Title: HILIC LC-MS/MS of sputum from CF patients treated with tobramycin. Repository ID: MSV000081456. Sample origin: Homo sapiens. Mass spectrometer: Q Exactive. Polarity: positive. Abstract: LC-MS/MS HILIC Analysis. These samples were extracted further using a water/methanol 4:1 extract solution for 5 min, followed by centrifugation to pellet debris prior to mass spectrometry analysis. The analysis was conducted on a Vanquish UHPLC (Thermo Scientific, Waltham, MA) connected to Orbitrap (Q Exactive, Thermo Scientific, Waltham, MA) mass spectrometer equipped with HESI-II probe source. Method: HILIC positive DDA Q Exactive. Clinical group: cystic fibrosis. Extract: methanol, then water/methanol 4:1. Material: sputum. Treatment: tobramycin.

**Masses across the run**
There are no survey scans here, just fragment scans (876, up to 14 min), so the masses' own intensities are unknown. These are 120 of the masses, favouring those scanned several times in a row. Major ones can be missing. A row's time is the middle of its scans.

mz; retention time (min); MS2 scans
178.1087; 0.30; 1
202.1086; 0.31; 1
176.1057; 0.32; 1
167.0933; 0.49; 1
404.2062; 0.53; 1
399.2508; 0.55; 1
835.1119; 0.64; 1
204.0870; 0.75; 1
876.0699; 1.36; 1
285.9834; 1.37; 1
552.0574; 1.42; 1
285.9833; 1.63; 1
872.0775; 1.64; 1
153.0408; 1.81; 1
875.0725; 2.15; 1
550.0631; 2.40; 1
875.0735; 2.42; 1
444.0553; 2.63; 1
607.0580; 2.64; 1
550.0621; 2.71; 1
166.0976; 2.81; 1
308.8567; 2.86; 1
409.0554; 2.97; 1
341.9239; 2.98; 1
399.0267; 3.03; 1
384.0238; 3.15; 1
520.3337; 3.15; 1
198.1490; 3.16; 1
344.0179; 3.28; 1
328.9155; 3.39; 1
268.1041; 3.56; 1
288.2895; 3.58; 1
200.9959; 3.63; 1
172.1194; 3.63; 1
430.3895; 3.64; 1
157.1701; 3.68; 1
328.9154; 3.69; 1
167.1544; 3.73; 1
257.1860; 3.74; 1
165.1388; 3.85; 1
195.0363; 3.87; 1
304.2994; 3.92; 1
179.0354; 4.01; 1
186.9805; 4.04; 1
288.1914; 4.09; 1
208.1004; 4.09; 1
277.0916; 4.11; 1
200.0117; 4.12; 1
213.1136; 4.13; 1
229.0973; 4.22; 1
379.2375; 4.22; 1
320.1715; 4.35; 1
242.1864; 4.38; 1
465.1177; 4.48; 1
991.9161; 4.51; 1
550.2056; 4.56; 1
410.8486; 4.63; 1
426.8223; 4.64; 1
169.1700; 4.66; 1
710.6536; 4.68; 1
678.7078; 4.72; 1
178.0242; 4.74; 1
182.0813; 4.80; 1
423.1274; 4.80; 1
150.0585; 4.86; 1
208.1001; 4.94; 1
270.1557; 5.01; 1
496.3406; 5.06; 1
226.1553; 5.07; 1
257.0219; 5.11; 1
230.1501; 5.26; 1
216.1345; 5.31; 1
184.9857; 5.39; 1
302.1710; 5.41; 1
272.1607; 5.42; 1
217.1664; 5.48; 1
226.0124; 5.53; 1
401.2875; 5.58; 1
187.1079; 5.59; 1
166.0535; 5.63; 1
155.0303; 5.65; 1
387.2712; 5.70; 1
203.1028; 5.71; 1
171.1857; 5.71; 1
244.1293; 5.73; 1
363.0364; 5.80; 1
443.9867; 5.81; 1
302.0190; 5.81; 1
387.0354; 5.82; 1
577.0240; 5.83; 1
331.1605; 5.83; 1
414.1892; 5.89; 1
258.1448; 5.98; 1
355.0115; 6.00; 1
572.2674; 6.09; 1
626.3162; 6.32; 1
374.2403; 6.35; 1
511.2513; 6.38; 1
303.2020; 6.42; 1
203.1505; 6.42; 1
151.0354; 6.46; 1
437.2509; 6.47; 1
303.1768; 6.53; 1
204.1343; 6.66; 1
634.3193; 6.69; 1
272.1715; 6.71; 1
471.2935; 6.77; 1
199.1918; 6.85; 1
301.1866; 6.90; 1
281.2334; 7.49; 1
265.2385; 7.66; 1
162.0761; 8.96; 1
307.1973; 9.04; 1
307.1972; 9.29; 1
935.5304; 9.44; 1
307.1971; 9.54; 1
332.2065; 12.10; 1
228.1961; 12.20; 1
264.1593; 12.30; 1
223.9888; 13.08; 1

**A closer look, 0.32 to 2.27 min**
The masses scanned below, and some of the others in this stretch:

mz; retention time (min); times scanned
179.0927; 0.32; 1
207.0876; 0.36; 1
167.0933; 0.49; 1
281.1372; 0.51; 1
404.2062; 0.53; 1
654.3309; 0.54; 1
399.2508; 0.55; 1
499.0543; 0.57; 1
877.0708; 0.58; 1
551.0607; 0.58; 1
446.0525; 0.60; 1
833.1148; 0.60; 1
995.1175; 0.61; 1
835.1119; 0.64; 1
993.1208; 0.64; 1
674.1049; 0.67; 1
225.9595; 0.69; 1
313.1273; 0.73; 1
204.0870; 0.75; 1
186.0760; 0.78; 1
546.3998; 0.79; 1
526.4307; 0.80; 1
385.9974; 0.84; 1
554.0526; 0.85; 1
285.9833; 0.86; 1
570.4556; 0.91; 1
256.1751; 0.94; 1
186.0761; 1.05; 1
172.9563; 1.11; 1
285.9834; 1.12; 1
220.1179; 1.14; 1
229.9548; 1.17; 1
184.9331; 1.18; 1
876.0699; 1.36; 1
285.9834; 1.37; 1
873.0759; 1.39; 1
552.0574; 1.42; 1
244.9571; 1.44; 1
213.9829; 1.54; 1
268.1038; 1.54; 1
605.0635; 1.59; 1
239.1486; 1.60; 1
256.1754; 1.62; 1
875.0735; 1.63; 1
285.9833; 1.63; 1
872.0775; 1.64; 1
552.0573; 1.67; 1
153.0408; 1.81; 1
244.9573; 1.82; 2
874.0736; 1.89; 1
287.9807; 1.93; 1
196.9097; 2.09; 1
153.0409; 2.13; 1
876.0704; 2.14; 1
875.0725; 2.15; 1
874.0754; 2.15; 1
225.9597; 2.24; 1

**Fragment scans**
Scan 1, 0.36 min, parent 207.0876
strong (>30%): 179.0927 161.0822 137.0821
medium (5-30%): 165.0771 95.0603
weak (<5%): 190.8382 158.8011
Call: The ion is C9H11N4O2+.
Peak assignments:
179.0927 C8H11N4O+ (loss of CO)
165.0771 C7H9N4O+ (loss of C2H2O)
161.0822 C8H9N4+ (loss of CH2O2)
137.0821 C6H9N4+ (loss of C3H2O2)
95.0603 C5H7N2+ (loss of C4H4N2O2)

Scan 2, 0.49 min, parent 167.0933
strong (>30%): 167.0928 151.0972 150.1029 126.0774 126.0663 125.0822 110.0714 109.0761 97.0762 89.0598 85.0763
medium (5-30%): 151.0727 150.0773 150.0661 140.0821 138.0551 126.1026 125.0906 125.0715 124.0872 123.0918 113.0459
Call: Tentative composition C7H11N4O+. This scan alone may not settle the call.
Peak assignments:
167.0928 C7H11N4O+ (precursor)
150.0661 C7H8N3O+ (loss of NH3)
140.0821 C6H10N3O+ (loss of HCN)
126.0663 C5H8N3O+ (loss of C2H3N)
125.0822 C5H9N4+ (loss of C2H2O)
125.0715 C6H9N2O+ (loss of CH2N2)
124.0872 C6H10N3+ (loss of HNCO)
110.0714 C5H8N3+ (loss of C2H3NO)
109.0761 C6H9N2+ (loss of CH2N2O)
97.0762 C5H9N2+ (loss of C2H2N2O)
85.0763 C4H9N2+ (loss of C3H2N2O)

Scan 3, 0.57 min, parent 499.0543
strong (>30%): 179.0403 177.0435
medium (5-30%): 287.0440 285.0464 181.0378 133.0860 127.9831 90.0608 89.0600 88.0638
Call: Small ions: 133.0860 C6H13O3+, 89.0600 C4H9O2+. Formula: undetermined. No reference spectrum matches.

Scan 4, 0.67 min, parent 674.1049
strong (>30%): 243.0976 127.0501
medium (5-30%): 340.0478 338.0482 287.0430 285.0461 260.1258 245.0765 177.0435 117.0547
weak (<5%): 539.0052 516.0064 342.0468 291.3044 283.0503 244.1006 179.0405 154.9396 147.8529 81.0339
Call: Small ions: 127.0501 C5H7N2O2+, 117.0547 C5H9O3+. Formula: undetermined. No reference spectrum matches.

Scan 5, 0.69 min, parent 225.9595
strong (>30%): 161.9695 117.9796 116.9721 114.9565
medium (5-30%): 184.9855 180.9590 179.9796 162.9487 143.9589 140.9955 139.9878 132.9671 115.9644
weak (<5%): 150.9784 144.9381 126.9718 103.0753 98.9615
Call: Likely inorganic or metal-containing ion.

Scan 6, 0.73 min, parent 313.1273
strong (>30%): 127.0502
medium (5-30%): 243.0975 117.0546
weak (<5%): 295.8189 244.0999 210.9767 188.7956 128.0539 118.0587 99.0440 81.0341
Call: Small ions: 127.0502 C5H7N2O2+, 117.0546 C5H9O3+. Formula: undetermined. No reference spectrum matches.

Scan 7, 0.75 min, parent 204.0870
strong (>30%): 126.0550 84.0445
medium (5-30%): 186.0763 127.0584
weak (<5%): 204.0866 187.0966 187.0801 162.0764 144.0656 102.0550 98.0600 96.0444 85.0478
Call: The ion is C8H14NO5+.
Peak assignments:
204.0866 C8H14NO5+ (precursor)
186.0763 C8H12NO4+ (loss of H2O)
126.0550 C6H8NO2+ (loss of C2H6O3)
84.0445 C4H6NO+ (loss of C4H8O4)

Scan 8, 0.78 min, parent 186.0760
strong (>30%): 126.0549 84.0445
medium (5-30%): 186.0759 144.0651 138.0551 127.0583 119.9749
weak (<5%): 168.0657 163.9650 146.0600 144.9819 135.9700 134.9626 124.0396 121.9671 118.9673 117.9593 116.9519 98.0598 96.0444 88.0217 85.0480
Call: The ion is C8H12NO4+.
Peak assignments:
186.0759 C8H12NO4+ (precursor)
144.0651 C6H10NO3+ (loss of C2H2O)
138.0551 C7H8NO2+ (loss of CH4O2)
126.0549 C6H8NO2+ (loss of C2H4O2)
84.0445 C4H6NO+ (loss of C4H6O3)

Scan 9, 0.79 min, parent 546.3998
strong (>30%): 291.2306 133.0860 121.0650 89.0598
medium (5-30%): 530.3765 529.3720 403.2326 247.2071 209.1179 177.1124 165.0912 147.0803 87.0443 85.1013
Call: [M+NH4]+ of C29H52O8; a weak lead is CCCCCCCCCc1ccc(OCCOCCOCCOCCOCCOCCOCCO)cc1 or something close to it.
Structure candidates for C29H52O8 [M+NH4]+, most likely first:
22% CCCCCCCCCc1ccc(OCCOCCOCCOCCOCCOCCOCCO)cc1
18% CCCCCCC(C)(C)c1ccc(OCCOCCOCCOCCOCCOCCOCCO)cc1
60% none of these
Peak assignments:
529.3720 C29H53O8+ (loss of NH3)
403.2326 C20H35O8+ (loss of C9H21N)
209.1179 C12H17O3+
165.0912 C10H13O2+
147.0803 C10H11O+
121.0650 C8H9O+
87.0443 C4H7O2+
85.1013 C6H13+

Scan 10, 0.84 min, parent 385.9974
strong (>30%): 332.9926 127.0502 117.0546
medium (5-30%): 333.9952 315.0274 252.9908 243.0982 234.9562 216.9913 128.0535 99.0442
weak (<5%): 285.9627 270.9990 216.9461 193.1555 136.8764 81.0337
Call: Small ions: 127.0502 C5H7N2O2+, 117.0546 C5H9O3+, 99.0442 C5H7O2+. Formula: undetermined. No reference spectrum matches.

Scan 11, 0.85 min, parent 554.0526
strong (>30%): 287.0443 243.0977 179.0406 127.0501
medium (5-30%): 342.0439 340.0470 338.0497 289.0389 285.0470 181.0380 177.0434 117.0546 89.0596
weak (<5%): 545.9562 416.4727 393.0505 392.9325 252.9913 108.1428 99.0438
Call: Small ions: 127.0501 C5H7N2O2+, 117.0546 C5H9O3+, 89.0596 C4H9O2+. Formula: undetermined. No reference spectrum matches.

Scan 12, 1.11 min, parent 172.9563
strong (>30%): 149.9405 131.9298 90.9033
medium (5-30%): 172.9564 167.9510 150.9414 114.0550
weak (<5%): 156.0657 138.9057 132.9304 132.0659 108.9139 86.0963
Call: Likely inorganic or metal-containing ion.

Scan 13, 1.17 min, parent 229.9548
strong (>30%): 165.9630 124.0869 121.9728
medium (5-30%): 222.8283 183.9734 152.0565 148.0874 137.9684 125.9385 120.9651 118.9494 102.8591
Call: Likely inorganic or metal-containing ion.

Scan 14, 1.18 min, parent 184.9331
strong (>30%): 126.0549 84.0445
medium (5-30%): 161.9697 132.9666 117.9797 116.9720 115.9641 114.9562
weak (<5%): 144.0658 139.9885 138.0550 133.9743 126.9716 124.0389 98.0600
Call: Formula: undetermined. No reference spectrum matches.

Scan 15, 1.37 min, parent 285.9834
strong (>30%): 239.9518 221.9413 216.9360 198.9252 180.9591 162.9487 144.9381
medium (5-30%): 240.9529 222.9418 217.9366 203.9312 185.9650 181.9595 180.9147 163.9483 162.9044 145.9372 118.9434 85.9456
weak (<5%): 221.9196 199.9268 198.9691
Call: Likely inorganic or metal-containing ion.

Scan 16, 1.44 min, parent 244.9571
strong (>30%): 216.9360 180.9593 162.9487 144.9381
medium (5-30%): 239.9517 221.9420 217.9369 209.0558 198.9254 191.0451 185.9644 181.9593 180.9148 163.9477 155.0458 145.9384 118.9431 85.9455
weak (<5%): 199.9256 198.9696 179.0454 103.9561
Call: Likely inorganic or metal-containing ion.

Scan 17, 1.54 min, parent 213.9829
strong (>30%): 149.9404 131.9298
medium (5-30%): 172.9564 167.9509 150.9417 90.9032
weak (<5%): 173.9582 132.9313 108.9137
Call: Likely inorganic or metal-containing ion.

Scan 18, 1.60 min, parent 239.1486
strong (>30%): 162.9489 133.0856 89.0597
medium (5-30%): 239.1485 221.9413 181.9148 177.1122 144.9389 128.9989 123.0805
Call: Tentatively pentaethylene glycol, OCCOCCOCCOCCOCCO (C10H22O6, [M+H]+).
Structure candidates for C10H22O6 [M+H]+, most likely first:
68% pentaethylene glycol, OCCOCCOCCOCCOCCO
32% none of these
Peak assignments:
239.1485 C10H23O6+ (precursor)
177.1122 C8H17O4+ (loss of C2H6O2)
133.0856 C6H13O3+ (loss of C4H10O3)
123.0805 C8H11O+
89.0597 C4H9O2+ (loss of C6H14O4)

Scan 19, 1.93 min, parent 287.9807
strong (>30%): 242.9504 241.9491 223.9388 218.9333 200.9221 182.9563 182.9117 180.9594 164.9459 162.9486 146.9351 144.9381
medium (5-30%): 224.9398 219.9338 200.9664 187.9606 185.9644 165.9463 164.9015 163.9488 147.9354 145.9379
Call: Likely inorganic or metal-containing ion.

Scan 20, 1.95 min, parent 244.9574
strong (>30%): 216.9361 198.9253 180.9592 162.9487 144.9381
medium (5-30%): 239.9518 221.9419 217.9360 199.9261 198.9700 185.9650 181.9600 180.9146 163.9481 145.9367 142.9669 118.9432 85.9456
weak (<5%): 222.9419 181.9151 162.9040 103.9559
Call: Likely inorganic or metal-containing ion.

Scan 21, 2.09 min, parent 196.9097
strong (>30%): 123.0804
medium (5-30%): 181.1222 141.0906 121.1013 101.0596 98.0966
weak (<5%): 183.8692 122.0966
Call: Formula: undetermined. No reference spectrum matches.

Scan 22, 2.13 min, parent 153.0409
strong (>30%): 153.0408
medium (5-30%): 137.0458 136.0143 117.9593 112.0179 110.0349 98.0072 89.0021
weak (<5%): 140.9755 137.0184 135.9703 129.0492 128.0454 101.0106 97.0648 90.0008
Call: The ion is C5H5N4O2+.

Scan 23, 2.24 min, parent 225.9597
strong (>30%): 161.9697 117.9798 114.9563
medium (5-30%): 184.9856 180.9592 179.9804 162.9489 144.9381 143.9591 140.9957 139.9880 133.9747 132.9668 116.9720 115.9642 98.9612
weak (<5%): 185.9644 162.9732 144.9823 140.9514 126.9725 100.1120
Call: Likely inorganic or metal-containing ion.

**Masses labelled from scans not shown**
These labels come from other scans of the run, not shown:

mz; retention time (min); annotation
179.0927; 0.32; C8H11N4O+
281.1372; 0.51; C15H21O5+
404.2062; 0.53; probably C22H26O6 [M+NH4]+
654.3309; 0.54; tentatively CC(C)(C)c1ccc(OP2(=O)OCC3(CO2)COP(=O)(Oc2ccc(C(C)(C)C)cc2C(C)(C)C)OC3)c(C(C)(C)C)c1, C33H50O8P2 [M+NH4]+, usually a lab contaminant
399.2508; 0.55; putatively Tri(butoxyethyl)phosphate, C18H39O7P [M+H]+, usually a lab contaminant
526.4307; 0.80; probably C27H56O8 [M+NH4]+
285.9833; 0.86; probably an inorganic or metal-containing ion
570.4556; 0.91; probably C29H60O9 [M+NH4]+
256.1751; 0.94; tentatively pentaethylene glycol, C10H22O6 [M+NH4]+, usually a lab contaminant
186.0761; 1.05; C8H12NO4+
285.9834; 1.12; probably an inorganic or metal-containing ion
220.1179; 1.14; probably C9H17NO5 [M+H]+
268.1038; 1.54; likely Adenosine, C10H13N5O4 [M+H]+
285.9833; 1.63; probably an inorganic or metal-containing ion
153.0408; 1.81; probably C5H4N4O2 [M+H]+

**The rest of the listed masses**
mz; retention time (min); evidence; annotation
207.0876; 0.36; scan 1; C9H11N4O2+
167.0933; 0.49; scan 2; tentatively C7H11N4O+
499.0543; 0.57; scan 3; no label
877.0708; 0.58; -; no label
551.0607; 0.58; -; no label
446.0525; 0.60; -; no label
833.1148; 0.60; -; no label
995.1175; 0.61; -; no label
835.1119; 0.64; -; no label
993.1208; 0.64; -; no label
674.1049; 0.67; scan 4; no label
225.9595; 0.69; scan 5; probably an inorganic or metal-containing ion
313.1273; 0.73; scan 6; no label
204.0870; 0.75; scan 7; C8H14NO5+
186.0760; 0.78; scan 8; C8H12NO4+
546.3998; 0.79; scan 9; tentatively CCCCCCCCCc1ccc(OCCOCCOCCOCCOCCOCCOCCO)cc1 or an isomer, C29H52O8 [M+NH4]+, usually a lab contaminant
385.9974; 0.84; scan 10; no label
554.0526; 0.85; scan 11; no label
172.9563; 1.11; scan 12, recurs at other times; probably an inorganic or metal-containing ion (perhaps background, or a peak's tail)
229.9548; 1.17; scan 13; probably an inorganic or metal-containing ion
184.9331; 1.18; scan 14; no label
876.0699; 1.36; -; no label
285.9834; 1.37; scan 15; probably an inorganic or metal-containing ion
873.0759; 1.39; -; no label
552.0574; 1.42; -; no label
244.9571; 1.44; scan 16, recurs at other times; probably an inorganic or metal-containing ion (perhaps background, or a peak's tail)
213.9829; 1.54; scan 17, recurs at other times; probably an inorganic or metal-containing ion (perhaps background, or a peak's tail)
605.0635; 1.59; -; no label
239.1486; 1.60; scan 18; tentatively pentaethylene glycol, C10H22O6 [M+H]+, usually a lab contaminant
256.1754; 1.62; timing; probably [M+NH4]+ of the molecule that gives 239.1486 (tentatively pentaethylene glycol), usually a lab contaminant
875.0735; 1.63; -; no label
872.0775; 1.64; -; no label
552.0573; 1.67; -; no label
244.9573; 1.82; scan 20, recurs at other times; probably an inorganic or metal-containing ion (perhaps background, or a peak's tail)
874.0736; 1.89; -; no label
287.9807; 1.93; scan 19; probably an inorganic or metal-containing ion
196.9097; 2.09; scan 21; no label
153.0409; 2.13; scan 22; probably C5H5N4O2+
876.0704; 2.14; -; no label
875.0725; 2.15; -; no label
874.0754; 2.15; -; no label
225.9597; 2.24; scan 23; probably an inorganic or metal-containing ion

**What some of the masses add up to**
- At 1.60 min, 2 masses probably come from one molecule, tentatively pentaethylene glycol (C10H22O6), usually a lab contaminant: 239.1486 [M+H]+ and 256.1754 [M+NH4]+.